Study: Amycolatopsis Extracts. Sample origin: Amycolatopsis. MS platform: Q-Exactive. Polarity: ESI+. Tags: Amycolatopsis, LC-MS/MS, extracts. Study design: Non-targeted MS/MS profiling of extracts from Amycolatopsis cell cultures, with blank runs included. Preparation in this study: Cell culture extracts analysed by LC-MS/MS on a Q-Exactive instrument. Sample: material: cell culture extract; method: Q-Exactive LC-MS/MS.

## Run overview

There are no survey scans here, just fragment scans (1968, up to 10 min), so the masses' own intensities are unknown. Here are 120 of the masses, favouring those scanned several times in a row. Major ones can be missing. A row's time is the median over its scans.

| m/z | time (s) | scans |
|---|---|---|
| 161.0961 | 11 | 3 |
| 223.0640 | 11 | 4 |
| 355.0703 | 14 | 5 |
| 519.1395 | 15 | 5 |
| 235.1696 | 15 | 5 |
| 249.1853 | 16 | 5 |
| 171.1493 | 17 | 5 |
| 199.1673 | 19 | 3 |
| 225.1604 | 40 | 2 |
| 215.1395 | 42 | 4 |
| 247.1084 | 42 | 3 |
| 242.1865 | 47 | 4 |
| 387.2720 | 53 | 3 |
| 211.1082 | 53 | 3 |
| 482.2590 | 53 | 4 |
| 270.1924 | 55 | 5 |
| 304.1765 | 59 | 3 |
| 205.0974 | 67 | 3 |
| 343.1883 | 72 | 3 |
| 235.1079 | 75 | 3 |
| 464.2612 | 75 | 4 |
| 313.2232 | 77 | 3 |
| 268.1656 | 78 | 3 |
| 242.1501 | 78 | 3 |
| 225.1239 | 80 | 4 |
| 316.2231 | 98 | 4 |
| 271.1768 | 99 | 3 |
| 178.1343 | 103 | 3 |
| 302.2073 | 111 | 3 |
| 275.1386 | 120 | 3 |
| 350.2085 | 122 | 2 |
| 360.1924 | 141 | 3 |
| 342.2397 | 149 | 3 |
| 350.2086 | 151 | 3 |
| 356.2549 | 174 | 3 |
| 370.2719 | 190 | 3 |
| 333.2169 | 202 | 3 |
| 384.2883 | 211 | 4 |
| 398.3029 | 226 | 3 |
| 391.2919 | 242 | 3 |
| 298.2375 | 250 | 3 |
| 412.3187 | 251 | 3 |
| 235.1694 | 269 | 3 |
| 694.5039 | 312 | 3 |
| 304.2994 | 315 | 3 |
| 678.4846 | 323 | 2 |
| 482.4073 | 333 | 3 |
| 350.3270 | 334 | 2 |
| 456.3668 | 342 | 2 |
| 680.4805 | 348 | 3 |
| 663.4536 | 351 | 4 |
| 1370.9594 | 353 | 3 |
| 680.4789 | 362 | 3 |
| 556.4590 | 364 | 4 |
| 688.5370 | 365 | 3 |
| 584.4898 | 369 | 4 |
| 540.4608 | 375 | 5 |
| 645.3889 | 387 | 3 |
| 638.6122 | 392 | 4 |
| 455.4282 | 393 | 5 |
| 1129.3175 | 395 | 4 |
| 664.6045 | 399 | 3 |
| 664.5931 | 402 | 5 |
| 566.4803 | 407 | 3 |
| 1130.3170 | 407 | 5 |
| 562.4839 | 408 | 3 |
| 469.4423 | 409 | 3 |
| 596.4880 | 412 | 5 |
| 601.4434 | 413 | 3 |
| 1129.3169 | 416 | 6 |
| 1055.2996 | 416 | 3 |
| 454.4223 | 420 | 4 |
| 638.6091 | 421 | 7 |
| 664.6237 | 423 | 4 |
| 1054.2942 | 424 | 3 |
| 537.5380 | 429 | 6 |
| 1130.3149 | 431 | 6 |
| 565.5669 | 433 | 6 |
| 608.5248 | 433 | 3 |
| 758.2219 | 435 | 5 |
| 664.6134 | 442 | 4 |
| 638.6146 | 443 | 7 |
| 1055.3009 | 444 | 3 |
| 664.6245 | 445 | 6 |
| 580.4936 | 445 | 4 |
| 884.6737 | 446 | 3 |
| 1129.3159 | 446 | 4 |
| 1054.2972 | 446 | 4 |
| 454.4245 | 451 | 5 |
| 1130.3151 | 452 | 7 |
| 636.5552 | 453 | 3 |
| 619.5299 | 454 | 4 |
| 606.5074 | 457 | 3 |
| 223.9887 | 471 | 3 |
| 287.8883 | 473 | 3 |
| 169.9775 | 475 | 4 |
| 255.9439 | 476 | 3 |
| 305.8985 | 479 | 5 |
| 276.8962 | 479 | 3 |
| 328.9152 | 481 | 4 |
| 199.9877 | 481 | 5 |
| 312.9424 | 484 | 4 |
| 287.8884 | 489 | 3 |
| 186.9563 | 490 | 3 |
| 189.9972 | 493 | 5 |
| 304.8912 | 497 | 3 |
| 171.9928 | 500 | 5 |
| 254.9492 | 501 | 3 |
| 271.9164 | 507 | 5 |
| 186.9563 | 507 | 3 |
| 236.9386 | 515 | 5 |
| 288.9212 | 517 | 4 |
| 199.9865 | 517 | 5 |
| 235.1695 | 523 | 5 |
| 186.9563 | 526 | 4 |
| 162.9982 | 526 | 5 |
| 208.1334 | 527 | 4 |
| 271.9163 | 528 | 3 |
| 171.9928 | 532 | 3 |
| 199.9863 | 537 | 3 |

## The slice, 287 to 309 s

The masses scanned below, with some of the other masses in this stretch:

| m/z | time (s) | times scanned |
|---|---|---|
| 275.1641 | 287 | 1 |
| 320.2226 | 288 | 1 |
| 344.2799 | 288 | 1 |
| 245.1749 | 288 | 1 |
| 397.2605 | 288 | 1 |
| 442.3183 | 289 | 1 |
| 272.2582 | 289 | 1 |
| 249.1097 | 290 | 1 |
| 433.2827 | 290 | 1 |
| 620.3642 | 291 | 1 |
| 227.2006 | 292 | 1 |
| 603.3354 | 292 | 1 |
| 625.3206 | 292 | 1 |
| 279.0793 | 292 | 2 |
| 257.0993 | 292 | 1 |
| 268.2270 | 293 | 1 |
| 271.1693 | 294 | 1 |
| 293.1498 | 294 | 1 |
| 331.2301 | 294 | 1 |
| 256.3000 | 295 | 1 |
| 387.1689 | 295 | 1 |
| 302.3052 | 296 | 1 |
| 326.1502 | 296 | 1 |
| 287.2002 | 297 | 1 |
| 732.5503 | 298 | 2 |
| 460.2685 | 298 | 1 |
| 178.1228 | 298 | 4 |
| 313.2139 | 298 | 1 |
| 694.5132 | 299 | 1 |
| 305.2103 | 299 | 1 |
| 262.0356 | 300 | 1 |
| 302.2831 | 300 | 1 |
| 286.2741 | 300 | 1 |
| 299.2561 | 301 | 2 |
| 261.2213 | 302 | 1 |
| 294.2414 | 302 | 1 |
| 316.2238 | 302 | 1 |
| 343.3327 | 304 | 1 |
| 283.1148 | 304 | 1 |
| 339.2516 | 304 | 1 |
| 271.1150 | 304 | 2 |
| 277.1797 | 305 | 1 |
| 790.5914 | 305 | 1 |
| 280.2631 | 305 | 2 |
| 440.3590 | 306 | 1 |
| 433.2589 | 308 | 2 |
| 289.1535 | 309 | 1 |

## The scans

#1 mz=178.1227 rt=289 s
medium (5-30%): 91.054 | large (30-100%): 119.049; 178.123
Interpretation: Composition C11H16NO+; not identified further.
Annotated peaks: m/z 178.123 precursor; m/z 119.049 C8H7O+ loss of C3H9N; m/z 91.054 C7H7+ loss of C4H9NO

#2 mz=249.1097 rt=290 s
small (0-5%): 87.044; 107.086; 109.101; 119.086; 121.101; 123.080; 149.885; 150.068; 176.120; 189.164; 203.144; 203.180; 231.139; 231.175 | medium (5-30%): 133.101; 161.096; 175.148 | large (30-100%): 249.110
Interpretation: Best ion formula, uncertain: C12H18NaO4+. This scan alone may not settle the call.
Annotated peaks: m/z 249.110 precursor; m/z 161.096 C11H13O+; m/z 133.101 C10H13+; m/z 123.080 C8H11O+; m/z 121.101 C9H13+; m/z 119.086 C9H11+; m/z 109.101 C8H13+; m/z 107.086 C8H11+; m/z 87.044 C4H7O2+

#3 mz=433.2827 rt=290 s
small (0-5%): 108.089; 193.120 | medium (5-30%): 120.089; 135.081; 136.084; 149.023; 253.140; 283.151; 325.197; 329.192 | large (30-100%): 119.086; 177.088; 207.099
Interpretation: By mass alone: 135.081 C9H11O+, 119.086 C9H11+.

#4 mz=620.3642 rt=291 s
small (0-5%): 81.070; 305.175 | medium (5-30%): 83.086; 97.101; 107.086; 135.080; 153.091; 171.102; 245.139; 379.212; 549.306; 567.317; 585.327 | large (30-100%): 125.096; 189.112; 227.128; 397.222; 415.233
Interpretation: Best ion formula, uncertain: C30H54NO12+.
Annotated peaks: m/z 585.327 C30H49O11+ loss of H2O + NH3; m/z 567.317 C30H47O10+ loss of 2 H2O + NH3; m/z 549.306 C30H45O9+; m/z 415.233 C21H35O8+; m/z 397.222 C21H33O7+; m/z 245.139 C12H21O5+; m/z 227.128 C12H19O4+; m/z 189.112 C9H17O4+; m/z 171.102 C9H15O3+; m/z 153.091 C9H13O2+; m/z 135.080 C9H11O+; m/z 125.096 C8H13O+; m/z 107.086 C8H11+; m/z 97.101 C7H13+; m/z 83.086 C6H11+

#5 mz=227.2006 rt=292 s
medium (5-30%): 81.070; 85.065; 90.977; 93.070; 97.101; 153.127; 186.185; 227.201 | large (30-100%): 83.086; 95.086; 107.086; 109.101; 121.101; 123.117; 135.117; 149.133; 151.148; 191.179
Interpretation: Composition C14H27O2+; not identified further.
Annotated peaks: m/z 227.201 precursor; m/z 191.179 C14H23+ loss of 2 H2O; m/z 153.127 C10H17O+ loss of C4H10O; m/z 151.148 C11H19+ loss of C3H8O2; m/z 149.133 C11H17+; m/z 123.117 C9H15+; m/z 121.101 C9H13+; m/z 109.101 C8H13+; m/z 107.086 C8H11+; m/z 97.101 C7H13+; m/z 95.086 C7H11+; m/z 93.070 C7H9+; m/z 85.065 C5H9O+; m/z 83.086 C6H11+; m/z 81.070 C6H9+

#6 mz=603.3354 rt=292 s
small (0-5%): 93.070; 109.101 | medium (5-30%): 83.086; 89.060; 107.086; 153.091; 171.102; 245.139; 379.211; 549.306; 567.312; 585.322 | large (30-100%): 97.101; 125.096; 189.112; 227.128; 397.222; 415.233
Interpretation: Best ion formula, uncertain: C30H51O12+.
Annotated peaks: m/z 549.306 C30H45O9+ loss of 3 H2O; m/z 415.233 C21H35O8+; m/z 397.222 C21H33O7+; m/z 379.211 C21H31O6+; m/z 245.139 C12H21O5+; m/z 227.128 C12H19O4+; m/z 189.112 C9H17O4+; m/z 171.102 C9H15O3+; m/z 153.091 C9H13O2+; m/z 125.096 C8H13O+; m/z 107.086 C8H11+; m/z 97.101 C7H13+; m/z 89.060 C4H9O2+; m/z 83.086 C6H11+

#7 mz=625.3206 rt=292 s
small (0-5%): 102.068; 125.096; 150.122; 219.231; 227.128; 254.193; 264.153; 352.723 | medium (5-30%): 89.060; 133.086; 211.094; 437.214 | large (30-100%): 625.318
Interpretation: Best ion formula, uncertain: C30H50NaO12+.
Annotated peaks: m/z 625.318 precursor; m/z 437.214 C21H34NaO8+; m/z 227.128 C12H19O4+; m/z 211.094 C9H16NaO4+; m/z 133.086 C6H13O3+; m/z 125.096 C8H13O+; m/z 89.060 C4H9O2+

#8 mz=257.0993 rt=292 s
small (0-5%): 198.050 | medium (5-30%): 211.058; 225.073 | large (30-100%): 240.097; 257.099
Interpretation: Likely formula C16H16OS ([M+H]+, ion C16H17OS+).
Chance of each structure for C16H16OS [M+H]+: 3-ethyl-8-methyl-6H-benzo[c]thiochromene 5-oxide, CCc1ccc2c(c1)S(=O)Cc1cc(C)ccc1-2, p=4%; 2,9,9-trimethylthioxanthene 10-oxide, Cc1ccc2c(c1)C(C)(C)c1ccccc1S2=O, p=3%; CCc1ccc2c(c1)S(=O)c1cc(CC)ccc1-2 (in silico), p=3%; something else, p=90%
Annotated peaks: m/z 257.099 precursor; m/z 240.097 C16H16S+•; m/z 225.073 C15H13S+ loss of CH4O; m/z 211.058 C14H11S+ loss of C2H6O

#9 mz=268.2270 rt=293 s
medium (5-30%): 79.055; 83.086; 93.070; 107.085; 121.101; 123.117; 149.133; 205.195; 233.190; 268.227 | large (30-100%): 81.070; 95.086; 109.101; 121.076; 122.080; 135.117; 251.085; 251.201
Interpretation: Composition C16H30NO2+; not identified further.
Annotated peaks: m/z 268.227 precursor; m/z 251.201 C16H27O2+ loss of NH3; m/z 233.190 C16H25O+ loss of H2O + NH3; m/z 205.195 C15H25+ loss of CH5NO2; m/z 149.133 C11H17+; m/z 135.117 C10H15+; m/z 123.117 C9H15+; m/z 121.101 C9H13+; m/z 109.101 C8H13+; m/z 107.085 C8H11+; m/z 95.086 C7H11+; m/z 93.070 C7H9+; m/z 83.086 C6H11+; m/z 81.070 C6H9+; m/z 79.055 C6H7+

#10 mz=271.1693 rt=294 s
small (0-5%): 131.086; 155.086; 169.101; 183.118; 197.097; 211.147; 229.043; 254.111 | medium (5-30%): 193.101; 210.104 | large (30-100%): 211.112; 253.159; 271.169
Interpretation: Likely formula C18H22O2 ([M+H]+, ion C18H23O2+).
Annotated peaks: m/z 271.169 precursor; m/z 253.159 C18H21O+ loss of H2O; m/z 211.112 C15H15O+ loss of C3H8O; m/z 193.101 C15H13+; m/z 183.118 C14H15+ loss of C4H8O2

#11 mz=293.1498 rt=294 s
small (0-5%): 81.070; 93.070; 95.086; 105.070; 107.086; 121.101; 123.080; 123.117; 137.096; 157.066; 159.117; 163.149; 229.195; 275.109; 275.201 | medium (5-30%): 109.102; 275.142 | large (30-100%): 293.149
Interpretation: By mass alone: 163.149 C12H19+, 159.117 C12H15+, 137.096 C9H13O+, 123.117 C9H15+, 121.101 C9H13+, 109.102 C8H13+, 107.086 C8H11+, 105.070 C8H9+, 95.086 C7H11+, 93.070 C7H9+, 81.070 C6H9+.

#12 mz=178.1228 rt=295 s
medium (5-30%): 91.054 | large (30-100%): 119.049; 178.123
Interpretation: Composition C11H16NO+; not identified further.
Chance of each structure for C11H16NO [M]+: trimethyl(phenacyl)azanium, C[N+](C)(C)CC(=O)c1ccccc1, p=15%; (2-formylphenyl)methyl-trimethylazanium, C[N+](C)(C)Cc1ccccc1C=O, p=5%; something else, p=80%
Annotated peaks: m/z 178.123 precursor; m/z 119.049 C8H7O+ loss of C3H9N; m/z 91.054 C7H7+ loss of C4H9NO

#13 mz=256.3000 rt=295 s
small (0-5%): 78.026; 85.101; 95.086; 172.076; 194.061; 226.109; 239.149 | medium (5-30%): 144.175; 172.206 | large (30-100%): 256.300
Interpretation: Composition C17H38N+; not identified further.
Annotated peaks: m/z 256.300 precursor; m/z 172.206 C11H26N+ loss of C6H12; m/z 144.175 C9H22N+

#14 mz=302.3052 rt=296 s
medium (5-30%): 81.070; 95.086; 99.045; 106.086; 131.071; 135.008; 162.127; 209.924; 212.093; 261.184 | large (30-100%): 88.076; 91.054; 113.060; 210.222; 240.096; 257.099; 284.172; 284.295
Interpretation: Neutral losses: H2O to 284.295. By mass alone: 106.086 C4H12NO2+, 99.045 C5H7O2+, 95.086 C7H11+, 91.054 C7H7+, 88.076 C4H10NO+, 81.070 C6H9+.

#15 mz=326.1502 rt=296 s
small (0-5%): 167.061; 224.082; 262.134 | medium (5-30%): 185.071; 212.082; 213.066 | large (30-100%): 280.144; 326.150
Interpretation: Likely formula C18H19N3O3 ([M+H]+, ion C18H20N3O3+).
Chance of each structure for C18H19N3O3 [M+H]+: CCC(C)C(NC(=O)c1cc2c(cn1)[nH]c1ccccc12)C(=O)O, p=5%; CC(C)CC(NC(=O)c1nccc2c1[nH]c1ccccc12)C(=O)O (in silico), p=4%; CC(C)CC(NC(=O)c1cc2c(cn1)[nH]c1ccccc12)C(=O)O, p=3%; something else, p=88%
Annotated peaks: m/z 326.150 precursor; m/z 280.144 C17H18N3O+ loss of CH2O2; m/z 262.134 C17H16N3+ loss of CH2O2 + H2O; m/z 213.066 C12H9N2O2+; m/z 212.082 C12H10N3O+; m/z 185.071 C11H9N2O+

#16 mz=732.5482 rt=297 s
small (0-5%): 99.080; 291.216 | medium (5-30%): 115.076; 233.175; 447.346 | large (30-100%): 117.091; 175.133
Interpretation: [M+NH4]+ of C36H74O13, probably PPG (12), CC(O)COC(C)COC(C)COC(C)COC(C)COC(C)COC(C)COC(C)COC(C)COC(C)COC(C)COC(C)CO.
Chance of each structure for C36H74O13 [M+NH4]+: PPG (12), CC(O)COC(C)COC(C)COC(C)COC(C)COC(C)COC(C)COC(C)COC(C)COC(C)COC(C)COC(C)CO, p=89%; something else, p=11%
Annotated peaks: m/z 291.216 C15H31O5+; m/z 233.175 C12H25O4+; m/z 175.133 C9H19O3+; m/z 117.091 C6H13O2+; m/z 115.076 C6H11O2+; m/z 99.080 C6H11O+

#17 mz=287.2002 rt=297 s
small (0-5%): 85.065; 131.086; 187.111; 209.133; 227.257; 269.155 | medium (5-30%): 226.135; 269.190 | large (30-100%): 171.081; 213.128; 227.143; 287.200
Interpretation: Composition C19H27O2+; not identified further.
Annotated peaks: m/z 287.200 precursor; m/z 269.190 C19H25O+ loss of H2O; m/z 227.143 C16H19O+ loss of C3H8O; m/z 213.128 C15H17O+ loss of C4H10O; m/z 209.133 C16H17+; m/z 171.081 C12H11O+; m/z 131.086 C10H11+; m/z 85.065 C5H9O+

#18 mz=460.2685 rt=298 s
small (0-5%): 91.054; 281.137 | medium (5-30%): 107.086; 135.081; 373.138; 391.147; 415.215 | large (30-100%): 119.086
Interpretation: Candidate ion formulas, none certain: C26H38NO6+, score 0.21. By mass alone: 135.081 C9H11O+, 119.086 C9H11+, 107.086 C8H11+.

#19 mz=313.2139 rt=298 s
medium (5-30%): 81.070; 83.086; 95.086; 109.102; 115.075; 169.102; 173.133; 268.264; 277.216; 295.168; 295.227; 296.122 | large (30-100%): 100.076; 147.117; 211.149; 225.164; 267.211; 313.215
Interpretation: Best ion formula, uncertain: C21H29O2+.
Annotated peaks: m/z 313.215 precursor; m/z 267.211 C20H27+ loss of CH2O2; m/z 225.164 C17H21+ loss of C4H8O2; m/z 211.149 C16H19+; m/z 173.133 C13H17+; m/z 169.102 C13H13+; m/z 147.117 C11H15+; m/z 115.075 C6H11O2+; m/z 109.102 C8H13+; m/z 95.086 C7H11+; m/z 83.086 C6H11+; m/z 81.070 C6H9+

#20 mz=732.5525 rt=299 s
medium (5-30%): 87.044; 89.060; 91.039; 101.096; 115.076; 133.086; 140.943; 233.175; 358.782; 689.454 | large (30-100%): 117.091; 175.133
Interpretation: [M+NH4]+ of C36H74O13, probably PPG (12), CC(O)COC(C)COC(C)COC(C)COC(C)COC(C)COC(C)COC(C)COC(C)COC(C)COC(C)COC(C)CO. Class: Organooxygen compounds.
Chance of each structure for C36H74O13 [M+NH4]+: PPG (12), CC(O)COC(C)COC(C)COC(C)COC(C)COC(C)COC(C)COC(C)COC(C)COC(C)COC(C)COC(C)CO, p=87%; something else, p=13%
Annotated peaks: m/z 233.175 C12H25O4+; m/z 175.133 C9H19O3+; m/z 133.086 C6H13O3+; m/z 117.091 C6H13O2+; m/z 115.076 C6H11O2+; m/z 101.096 C6H13O+; m/z 91.039 C3H7O3+; m/z 89.060 C4H9O2+; m/z 87.044 C4H7O2+

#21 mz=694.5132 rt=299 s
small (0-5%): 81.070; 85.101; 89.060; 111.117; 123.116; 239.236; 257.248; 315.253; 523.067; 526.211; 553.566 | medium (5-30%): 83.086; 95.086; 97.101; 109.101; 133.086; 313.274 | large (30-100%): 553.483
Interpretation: By mass alone: 133.086 C6H13O3+, 109.101 C8H13+, 97.101 C7H13+, 95.086 C7H11+, 83.086 C6H11+.

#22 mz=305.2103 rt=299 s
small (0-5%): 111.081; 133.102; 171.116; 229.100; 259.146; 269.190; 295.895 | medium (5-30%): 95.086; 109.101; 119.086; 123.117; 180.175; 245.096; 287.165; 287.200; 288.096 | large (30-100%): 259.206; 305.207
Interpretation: Neutral losses: H2O to 287.200, 2 H2O to 269.190. By mass alone: 171.116 C13H15+, 133.102 C10H13+, 123.117 C9H15+, 119.086 C9H11+, 111.081 C7H11O+, 109.101 C8H13+, 95.086 C7H11+.

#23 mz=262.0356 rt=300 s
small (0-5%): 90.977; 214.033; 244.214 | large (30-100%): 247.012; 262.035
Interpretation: Best ion formula, uncertain: C13H12NOS2+.
Annotated peaks: m/z 262.035 precursor; m/z 247.012 C12H9NOS2+•; m/z 214.033 C12H8NOS+ loss of CH4S

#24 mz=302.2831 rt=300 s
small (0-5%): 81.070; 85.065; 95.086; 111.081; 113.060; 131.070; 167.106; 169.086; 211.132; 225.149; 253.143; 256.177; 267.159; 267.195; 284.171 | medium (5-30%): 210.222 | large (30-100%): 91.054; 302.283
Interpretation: Best ion formula, uncertain: C21H36N+. This scan alone may not settle the call.
Chance of each structure for C21H36N [M]+: C=CCCCCCCCCCC[N+](C)(C)Cc1ccccc1 (in silico), p=14%; something else, p=86%
Annotated peaks: m/z 302.283 precursor; m/z 210.222 C14H28N+ loss of C7H8; m/z 95.086 C7H11+; m/z 91.054 C7H7+; m/z 81.070 C6H9+

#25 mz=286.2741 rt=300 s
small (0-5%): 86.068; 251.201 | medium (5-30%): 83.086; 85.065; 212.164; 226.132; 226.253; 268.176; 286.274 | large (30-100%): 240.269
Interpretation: Likely formula C17H35NO2 ([M+H]+, ion C17H36NO2+). Class: Carboxylic acids and derivatives.
Annotated peaks: m/z 286.274 precursor; m/z 240.269 C16H34N+ loss of CH2O2; m/z 226.253 C15H32N+ loss of C2H4O2; m/z 85.065 C5H9O+; m/z 83.086 C6H11+

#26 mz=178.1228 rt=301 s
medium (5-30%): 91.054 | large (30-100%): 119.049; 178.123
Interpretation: Composition C11H16NO+; not identified further.
Chance of each structure for C11H16NO [M]+: trimethyl(phenacyl)azanium, C[N+](C)(C)CC(=O)c1ccccc1, p=28%; (2-formylphenyl)methyl-trimethylazanium, C[N+](C)(C)Cc1ccccc1C=O, p=18%; [(E)-2-(4-hydroxyphenyl)ethenyl]-trimethylazanium, C[N+](C)(C)C=Cc1ccc(O)cc1, p=13%; trimethyl-(4-methylbenzoyl)azanium, Cc1ccc(C(=O)[N+](C)(C)C)cc1, p=5%; something else, p=36%
Annotated peaks: m/z 178.123 precursor; m/z 119.049 C8H7O+ loss of C3H9N; m/z 91.054 C7H7+ loss of C4H9NO

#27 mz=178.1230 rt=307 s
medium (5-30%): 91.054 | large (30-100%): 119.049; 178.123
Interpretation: Composition C11H16NO+; not identified further.
Chance of each structure for C11H16NO [M]+: trimethyl(phenacyl)azanium, C[N+](C)(C)CC(=O)c1ccccc1, p=28%; (2-formylphenyl)methyl-trimethylazanium, C[N+](C)(C)Cc1ccccc1C=O, p=18%; [(E)-2-(4-hydroxyphenyl)ethenyl]-trimethylazanium, C[N+](C)(C)C=Cc1ccc(O)cc1, p=13%; trimethyl-(4-methylbenzoyl)azanium, Cc1ccc(C(=O)[N+](C)(C)C)cc1, p=5%; something else, p=36%
Annotated peaks: m/z 178.123 precursor; m/z 119.049 C8H7O+ loss of C3H9N; m/z 91.054 C7H7+ loss of C4H9NO

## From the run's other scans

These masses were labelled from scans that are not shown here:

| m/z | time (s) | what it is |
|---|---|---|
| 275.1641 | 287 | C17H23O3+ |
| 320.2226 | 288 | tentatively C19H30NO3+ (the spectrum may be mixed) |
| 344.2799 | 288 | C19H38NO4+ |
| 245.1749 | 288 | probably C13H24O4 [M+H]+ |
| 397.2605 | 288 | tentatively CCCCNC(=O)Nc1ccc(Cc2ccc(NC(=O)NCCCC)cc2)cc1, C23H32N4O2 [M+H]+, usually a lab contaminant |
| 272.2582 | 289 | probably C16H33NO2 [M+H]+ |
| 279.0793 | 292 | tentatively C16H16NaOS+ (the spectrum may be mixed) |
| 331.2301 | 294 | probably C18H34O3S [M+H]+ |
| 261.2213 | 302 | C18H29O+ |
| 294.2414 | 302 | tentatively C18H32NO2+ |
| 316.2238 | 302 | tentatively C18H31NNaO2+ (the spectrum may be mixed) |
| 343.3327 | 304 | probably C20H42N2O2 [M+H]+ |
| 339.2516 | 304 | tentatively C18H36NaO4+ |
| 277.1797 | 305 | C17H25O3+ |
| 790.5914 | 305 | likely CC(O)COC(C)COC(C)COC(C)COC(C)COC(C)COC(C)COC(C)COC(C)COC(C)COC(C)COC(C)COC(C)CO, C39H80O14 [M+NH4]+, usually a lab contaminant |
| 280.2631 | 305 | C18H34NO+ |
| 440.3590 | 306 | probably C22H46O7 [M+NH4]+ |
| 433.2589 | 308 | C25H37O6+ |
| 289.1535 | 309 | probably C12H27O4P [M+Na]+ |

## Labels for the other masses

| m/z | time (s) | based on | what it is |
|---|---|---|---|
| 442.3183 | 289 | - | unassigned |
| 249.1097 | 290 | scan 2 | tentatively C12H18NaO4+ |
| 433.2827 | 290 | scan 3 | unassigned |
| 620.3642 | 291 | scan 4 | tentatively C30H54NO12+ |
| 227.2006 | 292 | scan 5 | C14H27O2+ |
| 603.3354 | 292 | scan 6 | tentatively C30H51O12+ |
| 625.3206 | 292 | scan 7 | tentatively C30H50NaO12+ |
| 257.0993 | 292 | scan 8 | probably C16H16OS [M+H]+ |
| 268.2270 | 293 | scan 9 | C16H30NO2+ |
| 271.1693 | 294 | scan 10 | probably C18H22O2 [M+H]+ |
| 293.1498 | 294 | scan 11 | unassigned |
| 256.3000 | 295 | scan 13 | C17H38N+ |
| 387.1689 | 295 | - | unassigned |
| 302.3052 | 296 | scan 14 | unassigned |
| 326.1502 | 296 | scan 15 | probably C18H19N3O3 [M+H]+ |
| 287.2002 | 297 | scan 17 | C19H27O2+ |
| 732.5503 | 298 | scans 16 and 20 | likely PPG (12), C36H74O13 [M+NH4]+, usually a lab contaminant |
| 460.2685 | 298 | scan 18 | unassigned |
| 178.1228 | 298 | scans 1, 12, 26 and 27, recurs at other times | C11H16NO+ (perhaps background, or a peak's tail) |
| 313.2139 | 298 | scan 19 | tentatively C21H29O2+ |
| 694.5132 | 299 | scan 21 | unassigned |
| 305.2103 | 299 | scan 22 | unassigned |
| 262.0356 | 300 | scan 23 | tentatively C13H12NOS2+ |
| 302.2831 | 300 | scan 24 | tentatively C21H36N+ |
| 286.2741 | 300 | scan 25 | probably C17H35NO2 [M+H]+ |
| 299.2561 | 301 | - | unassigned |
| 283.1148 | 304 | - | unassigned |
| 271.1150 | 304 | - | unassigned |